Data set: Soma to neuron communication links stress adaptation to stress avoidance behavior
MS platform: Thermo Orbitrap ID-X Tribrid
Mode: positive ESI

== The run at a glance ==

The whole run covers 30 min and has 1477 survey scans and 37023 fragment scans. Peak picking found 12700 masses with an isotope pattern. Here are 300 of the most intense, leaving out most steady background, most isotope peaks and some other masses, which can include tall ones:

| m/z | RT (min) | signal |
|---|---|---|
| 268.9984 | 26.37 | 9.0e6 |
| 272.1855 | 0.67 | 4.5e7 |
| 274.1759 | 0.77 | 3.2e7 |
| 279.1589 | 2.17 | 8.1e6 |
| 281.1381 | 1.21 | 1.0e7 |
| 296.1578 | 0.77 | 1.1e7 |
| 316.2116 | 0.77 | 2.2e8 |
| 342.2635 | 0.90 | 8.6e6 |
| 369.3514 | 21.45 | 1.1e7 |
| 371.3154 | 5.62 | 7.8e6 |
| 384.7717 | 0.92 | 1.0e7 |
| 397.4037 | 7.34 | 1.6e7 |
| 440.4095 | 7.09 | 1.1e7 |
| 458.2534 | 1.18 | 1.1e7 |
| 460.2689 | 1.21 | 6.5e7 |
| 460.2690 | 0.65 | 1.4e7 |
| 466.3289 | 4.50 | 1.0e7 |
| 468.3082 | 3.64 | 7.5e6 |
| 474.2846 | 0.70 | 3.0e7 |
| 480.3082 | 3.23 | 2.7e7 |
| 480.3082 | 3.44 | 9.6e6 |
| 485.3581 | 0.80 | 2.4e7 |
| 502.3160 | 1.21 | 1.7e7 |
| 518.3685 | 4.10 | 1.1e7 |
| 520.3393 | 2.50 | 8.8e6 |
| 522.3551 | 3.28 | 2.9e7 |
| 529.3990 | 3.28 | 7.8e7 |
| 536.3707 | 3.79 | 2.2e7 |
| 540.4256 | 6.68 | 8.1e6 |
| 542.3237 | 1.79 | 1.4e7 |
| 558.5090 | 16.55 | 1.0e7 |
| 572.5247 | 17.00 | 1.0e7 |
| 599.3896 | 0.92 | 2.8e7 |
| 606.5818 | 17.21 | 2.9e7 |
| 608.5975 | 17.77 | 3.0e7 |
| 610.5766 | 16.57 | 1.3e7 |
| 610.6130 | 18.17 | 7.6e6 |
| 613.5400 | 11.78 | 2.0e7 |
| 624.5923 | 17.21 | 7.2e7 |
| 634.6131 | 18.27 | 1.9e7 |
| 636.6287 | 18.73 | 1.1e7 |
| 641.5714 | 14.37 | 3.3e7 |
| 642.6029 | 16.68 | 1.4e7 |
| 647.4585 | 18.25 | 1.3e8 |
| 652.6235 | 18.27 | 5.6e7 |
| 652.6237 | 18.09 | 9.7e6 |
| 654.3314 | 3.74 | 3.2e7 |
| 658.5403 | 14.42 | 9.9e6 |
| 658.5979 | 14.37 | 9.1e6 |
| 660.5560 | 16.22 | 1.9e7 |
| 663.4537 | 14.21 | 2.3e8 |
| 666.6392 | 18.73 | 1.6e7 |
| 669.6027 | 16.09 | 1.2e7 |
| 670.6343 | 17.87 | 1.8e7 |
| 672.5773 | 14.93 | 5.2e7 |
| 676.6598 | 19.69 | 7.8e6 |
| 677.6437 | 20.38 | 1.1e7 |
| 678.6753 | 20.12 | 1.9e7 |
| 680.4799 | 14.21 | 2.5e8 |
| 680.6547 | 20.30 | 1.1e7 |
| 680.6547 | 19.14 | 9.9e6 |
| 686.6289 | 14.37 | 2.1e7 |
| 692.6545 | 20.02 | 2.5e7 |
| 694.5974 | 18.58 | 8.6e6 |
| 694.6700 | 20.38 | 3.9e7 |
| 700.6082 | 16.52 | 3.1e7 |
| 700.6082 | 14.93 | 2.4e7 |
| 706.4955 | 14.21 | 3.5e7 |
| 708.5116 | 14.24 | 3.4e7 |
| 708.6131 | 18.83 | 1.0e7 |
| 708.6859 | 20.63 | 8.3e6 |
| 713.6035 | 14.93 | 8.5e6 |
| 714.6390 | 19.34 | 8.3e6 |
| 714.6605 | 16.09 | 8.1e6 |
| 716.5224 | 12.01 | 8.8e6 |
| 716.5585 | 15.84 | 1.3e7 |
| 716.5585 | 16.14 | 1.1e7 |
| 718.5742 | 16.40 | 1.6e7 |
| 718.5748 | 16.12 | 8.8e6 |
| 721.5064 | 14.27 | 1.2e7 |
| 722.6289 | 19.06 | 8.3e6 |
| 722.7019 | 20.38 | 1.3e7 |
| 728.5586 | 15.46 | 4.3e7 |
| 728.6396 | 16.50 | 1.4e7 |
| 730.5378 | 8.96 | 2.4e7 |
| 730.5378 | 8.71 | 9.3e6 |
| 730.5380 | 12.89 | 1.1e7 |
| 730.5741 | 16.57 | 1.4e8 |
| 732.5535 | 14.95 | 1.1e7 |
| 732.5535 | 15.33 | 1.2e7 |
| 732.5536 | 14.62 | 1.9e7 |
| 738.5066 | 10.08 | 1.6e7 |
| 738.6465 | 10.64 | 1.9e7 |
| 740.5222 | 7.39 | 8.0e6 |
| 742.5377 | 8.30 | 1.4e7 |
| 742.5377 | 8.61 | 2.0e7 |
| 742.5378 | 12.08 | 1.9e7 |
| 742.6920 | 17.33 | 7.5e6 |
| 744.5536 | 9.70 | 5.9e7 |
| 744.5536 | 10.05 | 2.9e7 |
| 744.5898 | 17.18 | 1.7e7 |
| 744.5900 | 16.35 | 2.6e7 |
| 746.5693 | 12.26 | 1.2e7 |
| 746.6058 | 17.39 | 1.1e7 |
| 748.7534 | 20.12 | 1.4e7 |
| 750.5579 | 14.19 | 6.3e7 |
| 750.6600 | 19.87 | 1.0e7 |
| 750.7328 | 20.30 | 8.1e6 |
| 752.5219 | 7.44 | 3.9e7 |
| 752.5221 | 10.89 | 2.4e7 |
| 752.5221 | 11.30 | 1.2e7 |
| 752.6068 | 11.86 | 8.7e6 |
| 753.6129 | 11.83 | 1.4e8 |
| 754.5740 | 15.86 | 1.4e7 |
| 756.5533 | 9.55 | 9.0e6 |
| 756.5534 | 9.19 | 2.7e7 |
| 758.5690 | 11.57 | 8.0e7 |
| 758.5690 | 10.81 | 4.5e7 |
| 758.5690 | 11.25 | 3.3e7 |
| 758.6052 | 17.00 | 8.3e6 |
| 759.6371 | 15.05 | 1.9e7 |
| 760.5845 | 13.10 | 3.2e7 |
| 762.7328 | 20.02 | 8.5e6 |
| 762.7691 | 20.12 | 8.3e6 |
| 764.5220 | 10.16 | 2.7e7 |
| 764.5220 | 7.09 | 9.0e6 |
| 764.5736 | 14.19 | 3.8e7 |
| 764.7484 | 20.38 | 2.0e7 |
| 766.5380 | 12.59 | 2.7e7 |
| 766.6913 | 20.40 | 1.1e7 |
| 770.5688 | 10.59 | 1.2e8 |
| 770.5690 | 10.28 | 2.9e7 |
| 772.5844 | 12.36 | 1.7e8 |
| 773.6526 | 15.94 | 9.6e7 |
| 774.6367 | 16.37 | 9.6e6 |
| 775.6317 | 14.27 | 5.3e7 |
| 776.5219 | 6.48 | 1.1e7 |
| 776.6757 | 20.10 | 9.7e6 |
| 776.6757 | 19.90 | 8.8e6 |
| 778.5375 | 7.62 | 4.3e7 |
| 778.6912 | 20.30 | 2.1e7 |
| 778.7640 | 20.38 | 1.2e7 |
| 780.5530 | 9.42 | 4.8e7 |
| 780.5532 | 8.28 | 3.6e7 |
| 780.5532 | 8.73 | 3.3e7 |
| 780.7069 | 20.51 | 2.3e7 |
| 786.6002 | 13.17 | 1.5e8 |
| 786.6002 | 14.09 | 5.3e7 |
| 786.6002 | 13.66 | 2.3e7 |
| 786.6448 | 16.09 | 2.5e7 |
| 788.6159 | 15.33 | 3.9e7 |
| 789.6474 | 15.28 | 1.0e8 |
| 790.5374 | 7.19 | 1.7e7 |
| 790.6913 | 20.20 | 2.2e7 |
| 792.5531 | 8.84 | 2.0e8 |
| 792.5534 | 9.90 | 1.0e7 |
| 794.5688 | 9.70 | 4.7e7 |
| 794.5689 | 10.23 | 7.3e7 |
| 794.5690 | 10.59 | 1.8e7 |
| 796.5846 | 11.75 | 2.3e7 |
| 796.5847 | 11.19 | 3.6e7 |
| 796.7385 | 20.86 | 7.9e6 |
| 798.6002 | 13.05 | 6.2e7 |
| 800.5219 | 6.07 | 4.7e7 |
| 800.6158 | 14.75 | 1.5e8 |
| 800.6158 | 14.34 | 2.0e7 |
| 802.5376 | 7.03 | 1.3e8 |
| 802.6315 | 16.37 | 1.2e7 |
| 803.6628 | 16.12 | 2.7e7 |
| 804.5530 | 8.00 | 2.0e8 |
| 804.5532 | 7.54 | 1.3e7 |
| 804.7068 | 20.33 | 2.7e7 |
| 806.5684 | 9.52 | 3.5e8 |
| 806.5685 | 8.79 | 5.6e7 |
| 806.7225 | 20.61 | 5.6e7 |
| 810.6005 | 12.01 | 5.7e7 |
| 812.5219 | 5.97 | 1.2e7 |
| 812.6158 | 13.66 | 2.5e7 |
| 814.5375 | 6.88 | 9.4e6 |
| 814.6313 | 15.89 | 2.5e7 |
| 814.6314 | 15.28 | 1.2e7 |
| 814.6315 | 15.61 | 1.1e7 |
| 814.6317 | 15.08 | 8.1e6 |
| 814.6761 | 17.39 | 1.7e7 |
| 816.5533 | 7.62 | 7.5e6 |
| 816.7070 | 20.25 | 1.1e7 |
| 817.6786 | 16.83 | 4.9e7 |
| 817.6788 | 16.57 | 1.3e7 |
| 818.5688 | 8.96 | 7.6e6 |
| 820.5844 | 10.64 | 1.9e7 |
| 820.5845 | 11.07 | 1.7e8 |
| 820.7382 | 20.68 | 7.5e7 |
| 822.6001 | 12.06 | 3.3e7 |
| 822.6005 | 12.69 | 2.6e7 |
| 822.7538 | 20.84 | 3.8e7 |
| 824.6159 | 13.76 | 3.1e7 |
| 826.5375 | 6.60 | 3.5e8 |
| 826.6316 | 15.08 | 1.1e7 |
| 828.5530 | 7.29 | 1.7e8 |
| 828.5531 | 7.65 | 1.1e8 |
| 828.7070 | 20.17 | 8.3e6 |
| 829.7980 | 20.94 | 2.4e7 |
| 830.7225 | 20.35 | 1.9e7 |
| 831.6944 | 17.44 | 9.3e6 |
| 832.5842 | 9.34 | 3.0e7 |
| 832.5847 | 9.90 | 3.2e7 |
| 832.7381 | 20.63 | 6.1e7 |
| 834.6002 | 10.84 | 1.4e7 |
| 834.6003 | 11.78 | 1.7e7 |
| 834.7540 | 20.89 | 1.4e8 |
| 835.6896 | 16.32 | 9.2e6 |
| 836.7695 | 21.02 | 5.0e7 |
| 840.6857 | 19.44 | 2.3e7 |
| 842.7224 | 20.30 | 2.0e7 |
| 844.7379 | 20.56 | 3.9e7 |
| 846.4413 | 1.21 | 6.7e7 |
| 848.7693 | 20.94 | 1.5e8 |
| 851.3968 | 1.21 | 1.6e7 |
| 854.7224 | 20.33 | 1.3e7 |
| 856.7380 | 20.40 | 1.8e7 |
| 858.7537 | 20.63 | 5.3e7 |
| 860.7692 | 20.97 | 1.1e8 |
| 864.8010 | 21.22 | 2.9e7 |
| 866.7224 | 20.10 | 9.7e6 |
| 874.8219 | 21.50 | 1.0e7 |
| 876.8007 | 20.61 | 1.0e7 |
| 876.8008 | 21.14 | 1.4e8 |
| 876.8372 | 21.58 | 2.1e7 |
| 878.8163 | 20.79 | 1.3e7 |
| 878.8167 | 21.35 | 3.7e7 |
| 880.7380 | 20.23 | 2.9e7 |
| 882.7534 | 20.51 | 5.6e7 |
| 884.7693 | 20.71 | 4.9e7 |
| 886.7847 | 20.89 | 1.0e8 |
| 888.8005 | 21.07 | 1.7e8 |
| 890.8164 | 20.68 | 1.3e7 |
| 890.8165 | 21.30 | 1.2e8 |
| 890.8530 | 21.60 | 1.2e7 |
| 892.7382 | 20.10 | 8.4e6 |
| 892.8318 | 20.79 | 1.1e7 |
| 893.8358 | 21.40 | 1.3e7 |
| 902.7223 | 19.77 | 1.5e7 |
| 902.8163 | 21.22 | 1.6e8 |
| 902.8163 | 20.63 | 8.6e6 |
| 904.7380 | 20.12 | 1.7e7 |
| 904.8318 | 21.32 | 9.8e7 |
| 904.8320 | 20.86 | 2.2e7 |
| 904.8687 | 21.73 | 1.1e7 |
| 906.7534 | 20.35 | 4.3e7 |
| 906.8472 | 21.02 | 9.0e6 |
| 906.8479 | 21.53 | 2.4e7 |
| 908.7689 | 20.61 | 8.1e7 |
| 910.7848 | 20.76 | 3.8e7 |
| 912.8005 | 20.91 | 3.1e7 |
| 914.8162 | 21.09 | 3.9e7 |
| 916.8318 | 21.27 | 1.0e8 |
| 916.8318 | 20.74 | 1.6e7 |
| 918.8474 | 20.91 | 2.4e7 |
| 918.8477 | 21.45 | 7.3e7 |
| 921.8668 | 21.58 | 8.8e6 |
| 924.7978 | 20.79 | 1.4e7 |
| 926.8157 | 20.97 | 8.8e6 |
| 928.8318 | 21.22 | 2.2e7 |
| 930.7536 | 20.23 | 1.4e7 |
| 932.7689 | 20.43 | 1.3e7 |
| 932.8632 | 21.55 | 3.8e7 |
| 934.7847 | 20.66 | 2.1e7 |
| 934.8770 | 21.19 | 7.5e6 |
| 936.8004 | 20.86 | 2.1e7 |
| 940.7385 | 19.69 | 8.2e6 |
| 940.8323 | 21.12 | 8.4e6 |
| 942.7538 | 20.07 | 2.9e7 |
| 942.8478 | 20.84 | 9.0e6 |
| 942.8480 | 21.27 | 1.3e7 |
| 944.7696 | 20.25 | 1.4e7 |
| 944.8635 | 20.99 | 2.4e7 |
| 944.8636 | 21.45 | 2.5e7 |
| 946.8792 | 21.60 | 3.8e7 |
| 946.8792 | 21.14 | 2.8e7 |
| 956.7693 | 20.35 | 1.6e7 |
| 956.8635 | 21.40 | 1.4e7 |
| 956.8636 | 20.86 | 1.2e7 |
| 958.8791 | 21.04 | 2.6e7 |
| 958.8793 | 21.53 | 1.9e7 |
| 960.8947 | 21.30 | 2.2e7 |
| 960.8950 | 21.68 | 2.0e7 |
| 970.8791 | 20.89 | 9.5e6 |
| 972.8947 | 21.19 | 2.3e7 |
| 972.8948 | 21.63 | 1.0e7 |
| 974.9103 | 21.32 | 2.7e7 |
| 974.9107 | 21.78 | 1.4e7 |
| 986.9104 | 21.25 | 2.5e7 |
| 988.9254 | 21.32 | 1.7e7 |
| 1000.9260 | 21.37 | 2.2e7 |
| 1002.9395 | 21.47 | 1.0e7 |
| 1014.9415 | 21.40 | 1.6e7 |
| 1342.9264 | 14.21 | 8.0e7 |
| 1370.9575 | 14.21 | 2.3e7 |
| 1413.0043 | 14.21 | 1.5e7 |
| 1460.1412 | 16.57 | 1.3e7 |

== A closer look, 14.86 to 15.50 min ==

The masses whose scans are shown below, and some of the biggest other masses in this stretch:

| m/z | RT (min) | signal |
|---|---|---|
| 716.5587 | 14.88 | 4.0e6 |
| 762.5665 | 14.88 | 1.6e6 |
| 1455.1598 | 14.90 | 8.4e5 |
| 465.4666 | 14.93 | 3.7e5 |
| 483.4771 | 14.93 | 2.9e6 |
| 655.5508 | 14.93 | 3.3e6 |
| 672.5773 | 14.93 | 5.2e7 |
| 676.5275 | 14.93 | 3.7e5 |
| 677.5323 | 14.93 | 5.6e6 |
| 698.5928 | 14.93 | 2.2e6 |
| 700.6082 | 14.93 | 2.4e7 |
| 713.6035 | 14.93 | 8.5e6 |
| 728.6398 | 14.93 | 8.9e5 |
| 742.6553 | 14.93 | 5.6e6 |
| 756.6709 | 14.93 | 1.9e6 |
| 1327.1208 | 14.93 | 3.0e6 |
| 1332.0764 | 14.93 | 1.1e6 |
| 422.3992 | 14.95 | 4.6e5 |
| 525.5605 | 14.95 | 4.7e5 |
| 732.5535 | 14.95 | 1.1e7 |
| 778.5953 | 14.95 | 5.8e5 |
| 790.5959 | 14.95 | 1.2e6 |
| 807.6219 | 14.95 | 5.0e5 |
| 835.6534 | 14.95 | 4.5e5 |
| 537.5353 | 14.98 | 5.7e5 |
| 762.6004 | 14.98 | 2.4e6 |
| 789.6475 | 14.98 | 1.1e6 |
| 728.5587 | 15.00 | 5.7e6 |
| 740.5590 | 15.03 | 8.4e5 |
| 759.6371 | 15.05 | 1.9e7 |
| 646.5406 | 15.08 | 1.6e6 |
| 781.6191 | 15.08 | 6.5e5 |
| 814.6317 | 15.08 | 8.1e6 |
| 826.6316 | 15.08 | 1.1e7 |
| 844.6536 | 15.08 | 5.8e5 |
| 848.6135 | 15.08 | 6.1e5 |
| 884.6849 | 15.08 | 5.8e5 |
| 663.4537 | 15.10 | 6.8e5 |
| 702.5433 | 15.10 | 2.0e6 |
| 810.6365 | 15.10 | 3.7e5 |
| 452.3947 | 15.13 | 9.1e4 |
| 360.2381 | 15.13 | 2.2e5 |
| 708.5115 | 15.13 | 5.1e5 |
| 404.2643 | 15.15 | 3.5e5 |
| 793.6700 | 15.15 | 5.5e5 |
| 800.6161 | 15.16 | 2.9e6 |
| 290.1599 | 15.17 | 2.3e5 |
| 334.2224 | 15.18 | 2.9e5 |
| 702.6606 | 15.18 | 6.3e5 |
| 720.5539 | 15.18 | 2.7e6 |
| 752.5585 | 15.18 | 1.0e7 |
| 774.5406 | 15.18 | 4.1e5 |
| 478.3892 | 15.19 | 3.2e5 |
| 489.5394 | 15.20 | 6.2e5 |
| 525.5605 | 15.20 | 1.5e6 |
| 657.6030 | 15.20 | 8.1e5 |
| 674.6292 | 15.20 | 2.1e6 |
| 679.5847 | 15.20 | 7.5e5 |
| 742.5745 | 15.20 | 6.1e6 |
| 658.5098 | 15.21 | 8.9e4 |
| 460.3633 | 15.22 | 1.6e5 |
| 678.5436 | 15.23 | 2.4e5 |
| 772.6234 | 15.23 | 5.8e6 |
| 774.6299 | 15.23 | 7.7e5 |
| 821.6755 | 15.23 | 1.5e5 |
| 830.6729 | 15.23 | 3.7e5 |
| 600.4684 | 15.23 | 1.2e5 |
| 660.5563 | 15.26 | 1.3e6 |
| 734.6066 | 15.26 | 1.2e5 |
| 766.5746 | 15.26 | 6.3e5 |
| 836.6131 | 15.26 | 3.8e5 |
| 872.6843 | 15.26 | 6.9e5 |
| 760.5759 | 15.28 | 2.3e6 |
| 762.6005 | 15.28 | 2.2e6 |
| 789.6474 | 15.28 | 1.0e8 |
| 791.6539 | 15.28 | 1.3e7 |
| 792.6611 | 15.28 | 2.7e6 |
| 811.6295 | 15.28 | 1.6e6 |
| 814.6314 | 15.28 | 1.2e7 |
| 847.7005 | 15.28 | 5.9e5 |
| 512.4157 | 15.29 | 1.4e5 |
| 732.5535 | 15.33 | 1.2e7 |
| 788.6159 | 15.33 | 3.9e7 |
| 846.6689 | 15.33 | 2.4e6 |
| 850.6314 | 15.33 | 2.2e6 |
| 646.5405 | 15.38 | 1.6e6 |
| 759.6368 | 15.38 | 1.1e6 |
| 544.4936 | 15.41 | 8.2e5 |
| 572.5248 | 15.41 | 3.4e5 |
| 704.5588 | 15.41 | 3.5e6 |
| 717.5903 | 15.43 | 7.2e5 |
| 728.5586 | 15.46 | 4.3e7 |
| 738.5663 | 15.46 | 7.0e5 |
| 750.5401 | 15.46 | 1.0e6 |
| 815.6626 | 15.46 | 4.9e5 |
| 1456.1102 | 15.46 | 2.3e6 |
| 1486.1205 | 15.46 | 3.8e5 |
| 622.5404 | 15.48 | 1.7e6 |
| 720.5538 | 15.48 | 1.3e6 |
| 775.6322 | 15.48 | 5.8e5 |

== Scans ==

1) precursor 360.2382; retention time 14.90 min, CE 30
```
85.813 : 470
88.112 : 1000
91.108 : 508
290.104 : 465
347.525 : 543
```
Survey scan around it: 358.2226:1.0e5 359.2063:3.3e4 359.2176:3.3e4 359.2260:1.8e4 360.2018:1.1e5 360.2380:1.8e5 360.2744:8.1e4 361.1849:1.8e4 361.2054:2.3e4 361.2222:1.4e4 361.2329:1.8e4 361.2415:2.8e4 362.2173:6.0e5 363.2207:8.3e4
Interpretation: Ion formula probably C18H34NO6+. A better scan would help confirm this. Much of the strong signal is not assigned to this ion. The spectrum may be mixed.

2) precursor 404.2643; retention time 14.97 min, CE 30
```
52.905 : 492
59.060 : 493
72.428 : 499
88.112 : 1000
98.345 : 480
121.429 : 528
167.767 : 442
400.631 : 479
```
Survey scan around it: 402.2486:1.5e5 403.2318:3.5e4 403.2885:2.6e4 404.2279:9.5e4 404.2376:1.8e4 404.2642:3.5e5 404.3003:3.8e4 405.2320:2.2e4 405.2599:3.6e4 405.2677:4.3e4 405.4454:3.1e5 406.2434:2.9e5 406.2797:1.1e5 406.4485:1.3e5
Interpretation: Ion formula probably C20H38NO7+. A better scan would help confirm this. Much of the strong signal is not assigned to this ion.

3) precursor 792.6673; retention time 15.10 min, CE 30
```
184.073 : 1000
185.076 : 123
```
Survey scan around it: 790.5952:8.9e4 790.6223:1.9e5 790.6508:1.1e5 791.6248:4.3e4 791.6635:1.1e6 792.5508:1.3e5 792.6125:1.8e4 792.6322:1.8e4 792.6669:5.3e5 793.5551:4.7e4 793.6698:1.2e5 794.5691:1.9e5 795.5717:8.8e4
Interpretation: Ion formula probably C44H92N2O7P+. What was isolated is the M+1 isotope of that ion.

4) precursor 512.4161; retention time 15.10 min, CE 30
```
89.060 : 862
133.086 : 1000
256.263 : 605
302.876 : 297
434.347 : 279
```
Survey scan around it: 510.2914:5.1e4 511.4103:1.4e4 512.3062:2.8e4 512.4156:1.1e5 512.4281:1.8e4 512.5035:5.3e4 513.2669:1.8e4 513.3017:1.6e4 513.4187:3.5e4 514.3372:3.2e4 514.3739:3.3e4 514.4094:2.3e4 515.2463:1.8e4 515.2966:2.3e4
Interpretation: Composition C26H58NO8+; not identified further.
Peak assignments:
- 89.060 C4H9O2+
- 133.086 C6H13O3+
- 256.263 C16H34NO+
- 434.347 C23H48NO6+

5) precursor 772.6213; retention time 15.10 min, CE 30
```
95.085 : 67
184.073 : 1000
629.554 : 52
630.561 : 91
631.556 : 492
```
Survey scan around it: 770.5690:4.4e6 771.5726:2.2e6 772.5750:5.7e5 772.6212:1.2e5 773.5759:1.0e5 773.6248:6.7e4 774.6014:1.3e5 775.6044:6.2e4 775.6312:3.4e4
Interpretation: [M+H]+ of PC O-36:2, C44H86NO7P.
Peak assignments:
- 95.085 C7H11+
- 184.073 C5H15NO4P+

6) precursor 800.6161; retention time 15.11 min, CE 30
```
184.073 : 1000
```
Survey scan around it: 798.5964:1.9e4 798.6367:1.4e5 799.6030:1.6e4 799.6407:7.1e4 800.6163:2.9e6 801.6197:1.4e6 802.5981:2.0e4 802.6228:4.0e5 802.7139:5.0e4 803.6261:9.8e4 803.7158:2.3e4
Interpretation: Likely formula C45H86NO8P ([M+H]+, ion C45H87NO8P+).
Peak assignments:
- 184.073 C5H15NO4P+

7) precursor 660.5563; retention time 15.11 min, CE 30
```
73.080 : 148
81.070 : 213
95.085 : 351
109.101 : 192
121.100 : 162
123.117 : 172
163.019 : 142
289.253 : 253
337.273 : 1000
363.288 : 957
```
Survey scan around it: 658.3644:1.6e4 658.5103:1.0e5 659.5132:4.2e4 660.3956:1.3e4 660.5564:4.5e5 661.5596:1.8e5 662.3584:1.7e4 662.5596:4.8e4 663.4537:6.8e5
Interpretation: Likely formula C41H70O5 ([M+NH4]+, ion C41H74NO5+).
Peak assignments:
- 81.070 C6H9+
- 95.085 C7H11+
- 109.101 C8H13+
- 121.100 C9H13+
- 123.117 C9H15+
- 289.253 C20H33O+
- 337.273 C21H37O3+
- 363.288 C23H39O3+

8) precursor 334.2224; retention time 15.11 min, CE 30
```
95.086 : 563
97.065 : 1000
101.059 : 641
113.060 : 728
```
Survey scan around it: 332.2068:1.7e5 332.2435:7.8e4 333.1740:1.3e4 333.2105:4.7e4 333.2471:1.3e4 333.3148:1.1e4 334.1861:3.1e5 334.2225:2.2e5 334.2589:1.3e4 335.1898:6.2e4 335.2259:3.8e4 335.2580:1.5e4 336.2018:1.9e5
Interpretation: Composition C16H32NO6+; not identified further.
Peak assignments:
- 95.086 C7H11+
- 97.065 C6H9O+
- 101.059 C5H9O2+
- 113.060 C6H9O2+

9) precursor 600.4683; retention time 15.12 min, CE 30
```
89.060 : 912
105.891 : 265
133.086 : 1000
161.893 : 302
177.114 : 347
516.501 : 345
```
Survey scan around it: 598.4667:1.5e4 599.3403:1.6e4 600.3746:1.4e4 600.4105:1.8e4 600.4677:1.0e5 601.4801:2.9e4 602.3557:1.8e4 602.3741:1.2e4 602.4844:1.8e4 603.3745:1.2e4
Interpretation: Composition C30H66NO10+; not identified further.
Peak assignments:
- 89.060 C4H9O2+
- 133.086 C6H13O3+
- 177.114 C11H15NO+•

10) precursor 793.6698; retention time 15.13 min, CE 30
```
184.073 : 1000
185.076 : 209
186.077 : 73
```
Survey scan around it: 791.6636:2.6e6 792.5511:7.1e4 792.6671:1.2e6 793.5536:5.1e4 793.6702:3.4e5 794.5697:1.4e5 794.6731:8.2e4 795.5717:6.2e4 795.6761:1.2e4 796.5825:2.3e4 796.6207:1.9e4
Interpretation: Ion formula probably C44H92N2O7P+. What was isolated is the M+2 isotope of that ion.

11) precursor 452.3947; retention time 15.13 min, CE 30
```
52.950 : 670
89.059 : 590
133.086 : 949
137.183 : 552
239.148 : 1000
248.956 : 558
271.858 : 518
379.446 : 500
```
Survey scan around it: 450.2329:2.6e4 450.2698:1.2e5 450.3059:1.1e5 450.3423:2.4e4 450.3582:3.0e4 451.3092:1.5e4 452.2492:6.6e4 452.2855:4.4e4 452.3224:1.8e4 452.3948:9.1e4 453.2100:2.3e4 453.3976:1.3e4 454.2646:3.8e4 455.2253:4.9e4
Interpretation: Ion formula probably C24H54NO6+. Much of the strong signal is not assigned to this ion. The spectrum may be mixed.

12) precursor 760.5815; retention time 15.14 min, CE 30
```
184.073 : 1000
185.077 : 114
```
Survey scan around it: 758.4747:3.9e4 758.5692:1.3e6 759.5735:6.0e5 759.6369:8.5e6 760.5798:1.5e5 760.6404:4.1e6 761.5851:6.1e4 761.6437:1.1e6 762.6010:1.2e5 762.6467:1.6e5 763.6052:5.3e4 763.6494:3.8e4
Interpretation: Likely formula C42H82NO8P ([M+H]+, ion C42H83NO8P+).
Peak assignments:
- 184.073 C5H15NO4P+

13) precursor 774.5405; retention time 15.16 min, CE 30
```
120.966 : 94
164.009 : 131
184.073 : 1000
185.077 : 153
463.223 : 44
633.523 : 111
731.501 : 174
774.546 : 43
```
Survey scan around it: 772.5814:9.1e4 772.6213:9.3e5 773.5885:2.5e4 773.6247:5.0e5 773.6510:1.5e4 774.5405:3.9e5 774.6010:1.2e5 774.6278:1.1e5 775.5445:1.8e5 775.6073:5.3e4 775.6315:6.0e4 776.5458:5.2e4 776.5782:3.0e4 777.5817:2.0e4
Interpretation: Ion formula probably C43H78NNaO7P+. Another ion of the same compound would help confirm this.
Peak assignments:
- 164.009 C2H8NNaO4P+
- 633.523 C39H72NO3P+•
- 774.546 precursor

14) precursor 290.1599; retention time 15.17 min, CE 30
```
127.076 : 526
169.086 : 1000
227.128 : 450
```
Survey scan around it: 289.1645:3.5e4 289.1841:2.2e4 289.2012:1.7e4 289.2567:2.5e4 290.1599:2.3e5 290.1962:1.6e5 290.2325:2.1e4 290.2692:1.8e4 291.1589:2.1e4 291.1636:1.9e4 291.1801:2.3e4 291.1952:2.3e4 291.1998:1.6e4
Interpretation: Likely formula C13H20O6 ([M+NH4]+, ion C13H24NO6+).
Peak assignments:
- 127.076 C7H11O2+
- 169.086 C9H13O3+
- 227.128 C12H19O4+

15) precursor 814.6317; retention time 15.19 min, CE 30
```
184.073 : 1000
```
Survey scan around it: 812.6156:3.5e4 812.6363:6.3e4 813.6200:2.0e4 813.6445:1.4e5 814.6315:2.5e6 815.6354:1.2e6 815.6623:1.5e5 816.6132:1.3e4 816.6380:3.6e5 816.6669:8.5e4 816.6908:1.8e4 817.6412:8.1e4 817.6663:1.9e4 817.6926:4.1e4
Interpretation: [M+H]+ of PC 38:2, C46H88NO8P (rule-based lipid annotation).
Peak assignments:
- 184.073 C5H15NO4P+

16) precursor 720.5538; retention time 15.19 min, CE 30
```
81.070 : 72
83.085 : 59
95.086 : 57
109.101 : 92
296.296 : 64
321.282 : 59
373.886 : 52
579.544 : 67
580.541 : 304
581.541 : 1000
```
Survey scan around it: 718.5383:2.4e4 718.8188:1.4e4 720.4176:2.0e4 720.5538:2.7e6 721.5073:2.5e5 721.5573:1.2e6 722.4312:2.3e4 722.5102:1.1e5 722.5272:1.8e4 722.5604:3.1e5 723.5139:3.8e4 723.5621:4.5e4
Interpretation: Composition C39H79NO8P+; not identified further.
Peak assignments:
- 81.070 C6H9+
- 83.085 C6H11+
- 95.086 C7H11+
- 109.101 C8H13+

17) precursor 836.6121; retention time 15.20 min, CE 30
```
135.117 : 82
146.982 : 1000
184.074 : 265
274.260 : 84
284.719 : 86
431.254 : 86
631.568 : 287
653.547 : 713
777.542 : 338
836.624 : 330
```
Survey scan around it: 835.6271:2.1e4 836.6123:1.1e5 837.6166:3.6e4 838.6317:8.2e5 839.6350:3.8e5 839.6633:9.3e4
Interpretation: [M+Na]+ of PC 38:2, C46H88NO8P. Another ion of the same compound would help confirm this.
Peak assignments:
- 135.117 C10H15+
- 146.982 C2H5NaO4P+
- 631.568 C44H73NO+•

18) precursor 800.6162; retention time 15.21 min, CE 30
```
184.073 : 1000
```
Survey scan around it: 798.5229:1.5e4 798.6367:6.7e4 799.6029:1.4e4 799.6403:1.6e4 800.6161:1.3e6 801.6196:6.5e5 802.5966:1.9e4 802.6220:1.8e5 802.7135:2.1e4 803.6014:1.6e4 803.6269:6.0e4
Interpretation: Likely formula C45H86NO8P ([M+H]+, ion C45H87NO8P+).
Peak assignments:
- 184.073 C5H15NO4P+

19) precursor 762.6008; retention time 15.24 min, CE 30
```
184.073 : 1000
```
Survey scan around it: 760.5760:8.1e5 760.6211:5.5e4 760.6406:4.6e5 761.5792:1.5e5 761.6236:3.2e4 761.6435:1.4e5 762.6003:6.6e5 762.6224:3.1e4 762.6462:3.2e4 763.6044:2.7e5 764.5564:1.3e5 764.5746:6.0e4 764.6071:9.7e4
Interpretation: Likely formula C42H84NO8P ([M+H]+, ion C42H85NO8P+).
Peak assignments:
- 184.073 C5H15NO4P+

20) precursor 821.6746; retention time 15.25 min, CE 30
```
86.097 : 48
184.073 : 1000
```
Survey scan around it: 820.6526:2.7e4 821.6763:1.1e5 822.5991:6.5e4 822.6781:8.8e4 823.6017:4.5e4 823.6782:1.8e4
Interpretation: Composition C45H94N2O8P+; not identified further.
Peak assignments:
- 86.097 C5H12N+
- 184.073 C5H15NO4P+

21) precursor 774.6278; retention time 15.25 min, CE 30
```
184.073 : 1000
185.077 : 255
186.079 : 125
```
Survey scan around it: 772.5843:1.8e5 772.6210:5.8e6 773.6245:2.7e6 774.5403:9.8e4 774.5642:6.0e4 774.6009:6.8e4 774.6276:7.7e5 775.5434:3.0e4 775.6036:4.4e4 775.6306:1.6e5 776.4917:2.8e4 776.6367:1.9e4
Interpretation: Likely the lipid PC O-36:2 (C44H86NO7P, [M+H]+). What was isolated is the M+2 isotope of that ion.

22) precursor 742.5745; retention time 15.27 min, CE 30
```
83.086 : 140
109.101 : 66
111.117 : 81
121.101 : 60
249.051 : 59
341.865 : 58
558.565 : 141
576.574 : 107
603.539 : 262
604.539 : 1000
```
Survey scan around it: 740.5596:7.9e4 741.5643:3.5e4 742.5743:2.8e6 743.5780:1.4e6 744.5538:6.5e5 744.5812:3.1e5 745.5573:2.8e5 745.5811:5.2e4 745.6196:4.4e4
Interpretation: Ion formula probably C42H81NO7P+.

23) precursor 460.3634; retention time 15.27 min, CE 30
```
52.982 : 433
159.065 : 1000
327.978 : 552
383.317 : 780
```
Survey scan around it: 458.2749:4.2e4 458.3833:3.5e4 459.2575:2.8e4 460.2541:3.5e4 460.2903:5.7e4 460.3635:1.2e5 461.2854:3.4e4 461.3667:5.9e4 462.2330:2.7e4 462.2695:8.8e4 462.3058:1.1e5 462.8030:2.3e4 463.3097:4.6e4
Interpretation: Ion formula probably C25H50NO6+.

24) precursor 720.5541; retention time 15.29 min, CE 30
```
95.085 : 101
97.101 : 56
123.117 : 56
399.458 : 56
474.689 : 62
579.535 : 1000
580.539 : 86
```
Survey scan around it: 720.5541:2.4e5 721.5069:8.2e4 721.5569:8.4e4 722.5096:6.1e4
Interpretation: [M+H]+ of PE 34:0, C39H78NO8P (rule-based lipid annotation). Sum composition; the individual chains are not resolved.
Peak assignments:
- 95.085 C7H11+
- 97.101 C7H13+
- 123.117 C9H15+
- 579.535 C37H71O4+

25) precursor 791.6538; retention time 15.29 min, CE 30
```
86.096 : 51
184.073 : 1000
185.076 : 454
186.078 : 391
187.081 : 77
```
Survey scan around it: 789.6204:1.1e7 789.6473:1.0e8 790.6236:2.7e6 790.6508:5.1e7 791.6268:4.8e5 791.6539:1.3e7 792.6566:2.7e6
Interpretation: Likely the lipid PC O-36:2 (C44H86NO7P, [M+NH4]+). What was isolated is the M+2 isotope of that ion.

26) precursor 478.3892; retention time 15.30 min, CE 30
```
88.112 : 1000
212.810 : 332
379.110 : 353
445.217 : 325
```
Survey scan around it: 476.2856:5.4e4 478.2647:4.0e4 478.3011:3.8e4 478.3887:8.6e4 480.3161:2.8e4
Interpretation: Ion formula probably C29H52NO4+. Much of the strong signal is not assigned to this ion.

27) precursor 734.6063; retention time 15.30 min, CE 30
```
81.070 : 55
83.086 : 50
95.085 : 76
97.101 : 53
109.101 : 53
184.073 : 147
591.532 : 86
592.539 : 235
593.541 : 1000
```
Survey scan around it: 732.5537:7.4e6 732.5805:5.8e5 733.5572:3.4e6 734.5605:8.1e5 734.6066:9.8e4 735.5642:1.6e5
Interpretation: A weak lead: PE O-36:0, C41H84NO7P, [M+H]+. The spectrum may be mixed.
Peak assignments:
- 81.070 C6H9+
- 83.086 C6H11+
- 95.085 C7H11+
- 97.101 C7H13+
- 109.101 C8H13+
- 184.073 C5H15NO4P+

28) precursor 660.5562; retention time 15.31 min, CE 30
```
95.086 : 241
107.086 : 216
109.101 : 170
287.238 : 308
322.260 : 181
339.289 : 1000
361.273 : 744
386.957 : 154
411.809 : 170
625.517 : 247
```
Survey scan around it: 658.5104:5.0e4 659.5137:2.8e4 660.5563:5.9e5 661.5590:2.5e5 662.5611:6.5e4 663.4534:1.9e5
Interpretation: diacylglycerol; DG 18:1_20:4; C41H70O5; [M+NH4]+.
Peak assignments:
- 95.086 C7H11+
- 107.086 C8H11+
- 109.101 C8H13+
- 339.289 C21H39O3+
- 361.273 C23H37O3+
- 625.517 C41H69O4+

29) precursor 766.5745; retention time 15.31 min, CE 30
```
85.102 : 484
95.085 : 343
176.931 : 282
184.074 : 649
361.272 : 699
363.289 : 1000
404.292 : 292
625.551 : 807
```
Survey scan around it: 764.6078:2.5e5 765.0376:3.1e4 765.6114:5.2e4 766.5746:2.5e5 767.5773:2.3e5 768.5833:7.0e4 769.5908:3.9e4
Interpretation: Ion formula probably C44H81NO7P+.
Peak assignments:
- 85.102 C6H13+
- 95.085 C7H11+
- 184.074 C5H15NO4P+
- 361.272 C23H37O3+
- 363.289 C23H39O3+
- 404.292 C21H43NO4P+

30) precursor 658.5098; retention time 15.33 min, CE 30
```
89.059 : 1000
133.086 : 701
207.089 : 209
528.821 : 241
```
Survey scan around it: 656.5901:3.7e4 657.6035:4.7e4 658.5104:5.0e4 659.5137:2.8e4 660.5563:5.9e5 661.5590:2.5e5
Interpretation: Ion formula probably C33H72NO11+.
Peak assignments:
- 89.059 C4H9O2+
- 133.086 C6H13O3+
- 207.089 C11H13NO3+•

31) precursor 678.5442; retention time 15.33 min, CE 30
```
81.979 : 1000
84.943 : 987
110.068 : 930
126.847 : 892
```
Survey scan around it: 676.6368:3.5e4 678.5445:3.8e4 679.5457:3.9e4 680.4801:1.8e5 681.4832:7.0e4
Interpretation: Reads as inorganic or metal-containing ion.

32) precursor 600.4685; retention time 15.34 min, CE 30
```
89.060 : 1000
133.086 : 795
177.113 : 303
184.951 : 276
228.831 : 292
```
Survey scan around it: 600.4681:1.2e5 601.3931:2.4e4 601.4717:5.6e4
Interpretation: [M+NH4]+ of C30H62O10; a weak lead is Polidocanol, CCCCCCCCCCCCOCCOCCOCCOCCOCCOCCOCCOCCOCCO or something close to it.
Peak assignments:
- 89.060 C4H9O2+
- 133.086 C6H13O3+
Possible structures for C30H62O10 [M+NH4]+ (probability):
- Polidocanol, CCCCCCCCCCCCOCCOCCOCCOCCOCCOCCOCCOCCOCCO, p=0.34
- other, p=0.66

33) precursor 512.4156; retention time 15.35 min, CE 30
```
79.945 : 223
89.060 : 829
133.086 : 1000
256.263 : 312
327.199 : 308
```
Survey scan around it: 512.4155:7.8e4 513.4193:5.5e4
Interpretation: Fragments with one fitting formula: 133.086 C6H13O3+, 89.060 C4H9O2+. Often a marker: 133.086 (polyethylene glycol unit), 89.060 (polyethylene glycol unit); isomers are possible.

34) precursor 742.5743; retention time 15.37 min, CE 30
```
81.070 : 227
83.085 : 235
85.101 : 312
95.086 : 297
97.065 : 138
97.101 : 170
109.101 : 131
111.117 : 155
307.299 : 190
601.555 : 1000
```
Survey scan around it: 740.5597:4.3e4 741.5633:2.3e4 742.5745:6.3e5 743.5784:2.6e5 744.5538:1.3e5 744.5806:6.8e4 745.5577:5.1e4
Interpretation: Likely formula C42H80NO7P ([M+H]+, ion C42H81NO7P+).
Peak assignments:
- 81.070 C6H9+
- 83.085 C6H11+
- 85.101 C6H13+
- 95.086 C7H11+
- 97.065 C6H9O+
- 97.101 C7H13+
- 109.101 C8H13+
- 111.117 C8H15+
- 307.299 C21H39O+
- 601.555 C40H73O3+

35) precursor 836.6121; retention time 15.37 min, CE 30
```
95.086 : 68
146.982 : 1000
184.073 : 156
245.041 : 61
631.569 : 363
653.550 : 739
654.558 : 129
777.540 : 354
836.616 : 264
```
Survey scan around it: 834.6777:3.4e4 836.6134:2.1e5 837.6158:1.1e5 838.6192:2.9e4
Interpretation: Likely the lipid PC 38:2 (C46H88NO8P, [M+Na]+). Another ion of the same compound would help confirm this.
Peak assignments:
- 95.086 C7H11+
- 146.982 C2H5NaO4P+
- 631.569 C44H73NO+•
- 653.550 C43H73O4+
- 777.540 C43H79NaO8P+
- 836.616 precursor

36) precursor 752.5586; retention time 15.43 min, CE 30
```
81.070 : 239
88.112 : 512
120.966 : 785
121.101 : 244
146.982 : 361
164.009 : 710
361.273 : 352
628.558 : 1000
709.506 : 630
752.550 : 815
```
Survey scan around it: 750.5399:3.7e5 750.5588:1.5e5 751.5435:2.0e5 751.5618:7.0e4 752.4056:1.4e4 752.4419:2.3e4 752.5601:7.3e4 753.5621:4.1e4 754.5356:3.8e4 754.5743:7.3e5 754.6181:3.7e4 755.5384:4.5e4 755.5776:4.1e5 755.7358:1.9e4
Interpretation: Fragments with one fitting formula: 121.101 C9H13+, 88.112 C5H14N+, 81.070 C6H9+.

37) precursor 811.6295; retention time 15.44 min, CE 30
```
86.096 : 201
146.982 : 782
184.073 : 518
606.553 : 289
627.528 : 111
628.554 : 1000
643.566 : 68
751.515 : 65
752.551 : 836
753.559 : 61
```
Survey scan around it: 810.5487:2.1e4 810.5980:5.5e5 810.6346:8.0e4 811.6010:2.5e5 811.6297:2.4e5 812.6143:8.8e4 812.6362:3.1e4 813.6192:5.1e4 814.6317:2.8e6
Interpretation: Likely the lipid SM 39:1;O3 (C44H89N2O7P, [M+Na]+). The spectrum may be mixed.
Peak assignments:
- 86.096 C5H12N+
- 146.982 C2H5NaO4P+

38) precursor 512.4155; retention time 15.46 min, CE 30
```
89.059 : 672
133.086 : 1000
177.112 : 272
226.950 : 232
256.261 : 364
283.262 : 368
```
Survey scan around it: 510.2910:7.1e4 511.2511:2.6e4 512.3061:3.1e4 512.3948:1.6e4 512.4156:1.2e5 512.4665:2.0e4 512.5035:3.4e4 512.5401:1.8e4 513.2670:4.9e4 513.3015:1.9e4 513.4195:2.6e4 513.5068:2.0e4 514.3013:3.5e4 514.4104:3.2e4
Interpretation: [M+NH4]+ of C26H54O8; probably Dodecylheptaglycol, CCCCCCCCCCCCOCCOCCOCCOCCOCCOCCOCCO or a near isomer.
Peak assignments:
- 89.059 C4H9O2+
- 133.086 C6H13O3+
- 177.112 C8H17O4+

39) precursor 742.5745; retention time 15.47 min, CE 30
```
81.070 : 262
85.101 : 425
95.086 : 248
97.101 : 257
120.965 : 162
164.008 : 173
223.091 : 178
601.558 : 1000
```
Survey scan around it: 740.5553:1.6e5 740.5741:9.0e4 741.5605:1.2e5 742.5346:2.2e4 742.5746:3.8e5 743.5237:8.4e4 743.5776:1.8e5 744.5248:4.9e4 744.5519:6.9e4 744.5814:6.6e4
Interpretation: Ion formula probably C42H81NO7P+.

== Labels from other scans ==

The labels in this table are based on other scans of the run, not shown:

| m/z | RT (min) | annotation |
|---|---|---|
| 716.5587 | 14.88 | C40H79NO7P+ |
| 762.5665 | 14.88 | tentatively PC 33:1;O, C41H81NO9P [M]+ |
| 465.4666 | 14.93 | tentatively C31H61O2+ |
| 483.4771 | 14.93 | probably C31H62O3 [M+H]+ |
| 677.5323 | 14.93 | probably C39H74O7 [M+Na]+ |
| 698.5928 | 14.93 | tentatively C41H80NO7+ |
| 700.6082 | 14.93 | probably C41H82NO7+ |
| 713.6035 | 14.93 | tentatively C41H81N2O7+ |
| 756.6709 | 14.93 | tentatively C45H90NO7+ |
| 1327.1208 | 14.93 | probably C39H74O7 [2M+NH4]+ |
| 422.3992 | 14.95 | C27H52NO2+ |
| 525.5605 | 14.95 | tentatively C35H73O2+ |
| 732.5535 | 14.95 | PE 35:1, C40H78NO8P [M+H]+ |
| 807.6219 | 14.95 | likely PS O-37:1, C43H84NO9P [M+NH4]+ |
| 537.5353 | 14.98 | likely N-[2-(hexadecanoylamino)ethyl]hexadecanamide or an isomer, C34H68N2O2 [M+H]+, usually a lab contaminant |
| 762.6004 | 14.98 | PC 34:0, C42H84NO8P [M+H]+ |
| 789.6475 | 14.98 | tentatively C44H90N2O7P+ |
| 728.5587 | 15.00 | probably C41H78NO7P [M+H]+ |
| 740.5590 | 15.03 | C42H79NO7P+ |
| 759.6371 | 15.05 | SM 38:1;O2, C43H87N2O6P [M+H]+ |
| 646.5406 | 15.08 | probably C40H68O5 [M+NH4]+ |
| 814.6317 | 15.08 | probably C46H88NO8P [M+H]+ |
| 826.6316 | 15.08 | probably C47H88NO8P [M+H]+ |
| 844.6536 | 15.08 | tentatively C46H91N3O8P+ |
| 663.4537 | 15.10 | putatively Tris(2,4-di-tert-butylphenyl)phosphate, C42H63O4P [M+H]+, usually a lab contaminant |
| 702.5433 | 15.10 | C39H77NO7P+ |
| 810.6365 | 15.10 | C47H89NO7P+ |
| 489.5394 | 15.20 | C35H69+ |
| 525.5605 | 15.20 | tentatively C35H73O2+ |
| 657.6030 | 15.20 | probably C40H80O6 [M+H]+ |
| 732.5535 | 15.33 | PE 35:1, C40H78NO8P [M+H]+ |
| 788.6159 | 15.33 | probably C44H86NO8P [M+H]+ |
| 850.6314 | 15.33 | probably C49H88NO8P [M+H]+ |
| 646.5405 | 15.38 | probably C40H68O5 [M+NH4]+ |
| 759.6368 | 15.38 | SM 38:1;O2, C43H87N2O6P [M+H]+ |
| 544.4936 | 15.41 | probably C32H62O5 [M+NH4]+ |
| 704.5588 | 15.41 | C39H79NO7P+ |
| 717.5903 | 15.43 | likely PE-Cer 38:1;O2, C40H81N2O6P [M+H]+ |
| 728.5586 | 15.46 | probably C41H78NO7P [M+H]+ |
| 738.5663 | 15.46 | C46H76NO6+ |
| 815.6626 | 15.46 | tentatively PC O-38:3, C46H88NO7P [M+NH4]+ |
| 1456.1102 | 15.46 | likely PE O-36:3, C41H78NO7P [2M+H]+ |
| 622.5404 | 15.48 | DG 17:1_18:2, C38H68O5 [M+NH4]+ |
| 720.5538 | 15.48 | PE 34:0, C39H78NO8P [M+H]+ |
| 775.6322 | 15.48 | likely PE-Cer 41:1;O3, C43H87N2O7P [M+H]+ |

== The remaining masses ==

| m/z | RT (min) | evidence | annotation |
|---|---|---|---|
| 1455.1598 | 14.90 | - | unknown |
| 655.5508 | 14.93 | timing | probably [M+H]+ of the molecule that gives 677.5323 (C39H74O7) |
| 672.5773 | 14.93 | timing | probably [M+NH4]+ of the molecule that gives 677.5323 (C39H74O7) |
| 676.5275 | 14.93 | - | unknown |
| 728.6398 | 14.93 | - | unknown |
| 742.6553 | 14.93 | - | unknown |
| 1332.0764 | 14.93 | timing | probably [2M+Na]+ of the molecule that gives 677.5323 (C39H74O7) |
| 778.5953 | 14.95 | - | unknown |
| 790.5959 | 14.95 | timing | probably [M+H]+ of the molecule that gives 807.6219 (likely PS O-37:1) |
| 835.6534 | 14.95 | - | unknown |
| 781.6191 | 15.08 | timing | probably [M+Na]+ of the molecule that gives 759.6371 (SM 38:1;O2) |
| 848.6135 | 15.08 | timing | probably [M+Na]+ of the molecule that gives 826.6316 (C47H88NO8P) |
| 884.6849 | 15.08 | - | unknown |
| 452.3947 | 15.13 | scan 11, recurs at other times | tentatively C24H54NO6+ (the spectrum may be mixed) (perhaps background, or a peak's tail) |
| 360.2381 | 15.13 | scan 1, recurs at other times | tentatively C18H34NO6+ (the spectrum may be mixed) (perhaps background, or a peak's tail) |
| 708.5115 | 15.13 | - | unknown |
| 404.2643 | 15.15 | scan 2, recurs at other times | tentatively C20H38NO7+ (the spectrum may be mixed) (perhaps background, or a peak's tail) |
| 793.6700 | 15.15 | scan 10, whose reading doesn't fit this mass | unknown |
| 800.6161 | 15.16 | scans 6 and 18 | probably C45H86NO8P [M+H]+ |
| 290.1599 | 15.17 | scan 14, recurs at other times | probably C13H20O6 [M+NH4]+ (perhaps background, or a peak's tail) |
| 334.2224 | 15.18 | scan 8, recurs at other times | C16H32NO6+ (perhaps background, or a peak's tail) |
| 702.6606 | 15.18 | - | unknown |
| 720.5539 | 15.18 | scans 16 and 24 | PE 34:0, C39H78NO8P [M+H]+ |
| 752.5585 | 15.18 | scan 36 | unknown |
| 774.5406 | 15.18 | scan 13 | tentatively C43H78NNaO7P+ |
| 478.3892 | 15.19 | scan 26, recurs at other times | tentatively C29H52NO4+ (the spectrum may be mixed) (perhaps background, or a peak's tail) |
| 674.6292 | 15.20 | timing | probably [M+NH4]+ of the molecule that gives 657.6030 (C40H80O6) |
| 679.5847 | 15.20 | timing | probably [M+Na]+ of the molecule that gives 657.6030 (C40H80O6) |
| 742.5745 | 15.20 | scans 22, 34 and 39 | probably C42H80NO7P [M+H]+ |
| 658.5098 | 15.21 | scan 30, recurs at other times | tentatively C33H72NO11+ (perhaps background, or a peak's tail) |
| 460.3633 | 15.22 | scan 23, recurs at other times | tentatively C25H50NO6+ (perhaps background, or a peak's tail) |
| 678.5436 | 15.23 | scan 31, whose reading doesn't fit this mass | unknown |
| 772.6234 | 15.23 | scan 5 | PC O-36:2, C44H86NO7P [M+H]+ |
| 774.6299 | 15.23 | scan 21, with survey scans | probably an isotope peak of 772.6234 |
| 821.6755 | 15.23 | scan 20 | C45H94N2O8P+ |
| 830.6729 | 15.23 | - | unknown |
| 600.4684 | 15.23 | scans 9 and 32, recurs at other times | tentatively Polidocanol or an isomer, C30H62O10 [M+NH4]+, usually a lab contaminant (perhaps background, or a peak's tail) |
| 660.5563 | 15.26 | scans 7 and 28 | DG 18:1_20:4, C41H70O5 [M+NH4]+ |
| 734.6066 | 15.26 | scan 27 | tentatively PE O-36:0, C41H84NO7P [M+H]+ (the spectrum may be mixed) |
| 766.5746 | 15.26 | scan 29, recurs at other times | tentatively C44H81NO7P+ (perhaps background, or a peak's tail) |
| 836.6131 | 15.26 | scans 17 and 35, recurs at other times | likely PC 38:2, C46H88NO8P [M+Na]+ (perhaps background, or a peak's tail) |
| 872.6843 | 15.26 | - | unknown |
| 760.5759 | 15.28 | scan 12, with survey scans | probably an isotope peak of 758.5689, and not the ion that its scan alone suggests |
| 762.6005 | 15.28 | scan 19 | probably C42H84NO8P [M+H]+ |
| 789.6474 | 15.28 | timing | probably [M+NH4]+ of the molecule that gives 772.6234 (PC O-36:2) |
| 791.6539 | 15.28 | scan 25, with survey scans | probably an isotope peak of 789.6474 |
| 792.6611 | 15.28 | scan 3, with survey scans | probably an isotope peak of 789.6474 |
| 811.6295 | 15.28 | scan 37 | likely SM 39:1;O3, C44H89N2O7P [M+Na]+ (the spectrum may be mixed) |
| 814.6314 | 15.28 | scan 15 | PC 38:2, C46H88NO8P [M+H]+ |
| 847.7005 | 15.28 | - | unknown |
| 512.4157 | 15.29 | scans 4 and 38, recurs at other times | likely Dodecylheptaglycol or an isomer, C26H54O8 [M+NH4]+, usually a lab contaminant (perhaps background, or a peak's tail) |
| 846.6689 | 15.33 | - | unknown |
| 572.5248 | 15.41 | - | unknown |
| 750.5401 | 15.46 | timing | probably [M+Na]+ of the molecule that gives 728.5586 (C41H78NO7P) |
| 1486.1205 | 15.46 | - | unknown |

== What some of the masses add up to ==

- At 14.93 min, 4 masses probably come from one molecule, C39H74O7: 677.5323 [M+Na]+, 655.5508 [M+H]+, 672.5773 [M+NH4]+ and 1332.0764 [2M+Na]+.
- At 14.95 min, 2 masses probably come from one molecule, likely PS O-37:1 (C43H84NO9P): 807.6219 [M+NH4]+ and 790.5959 [M+H]+.
- At 15.05 min, 2 masses probably come from one molecule, SM 38:1;O2 (C43H87N2O6P): 759.6371 [M+H]+ and 781.6191 [M+Na]+.
- At 15.08 min, 2 masses probably come from one molecule, C47H88NO8P: 826.6316 [M+H]+ and 848.6135 [M+Na]+.
- At 15.20 min, 3 masses probably come from one molecule, C40H80O6: 657.6030 [M+H]+, 679.5847 [M+Na]+ and 674.6292 [M+NH4]+.
- At 15.23 min, 2 masses probably come from one molecule, PC O-36:2 (C44H86NO7P): 772.6234 [M+H]+ and 789.6474 [M+NH4]+.
- At 15.46 min, 2 masses probably come from one molecule, C41H78NO7P: 728.5586 [M+H]+ and 750.5401 [M+Na]+.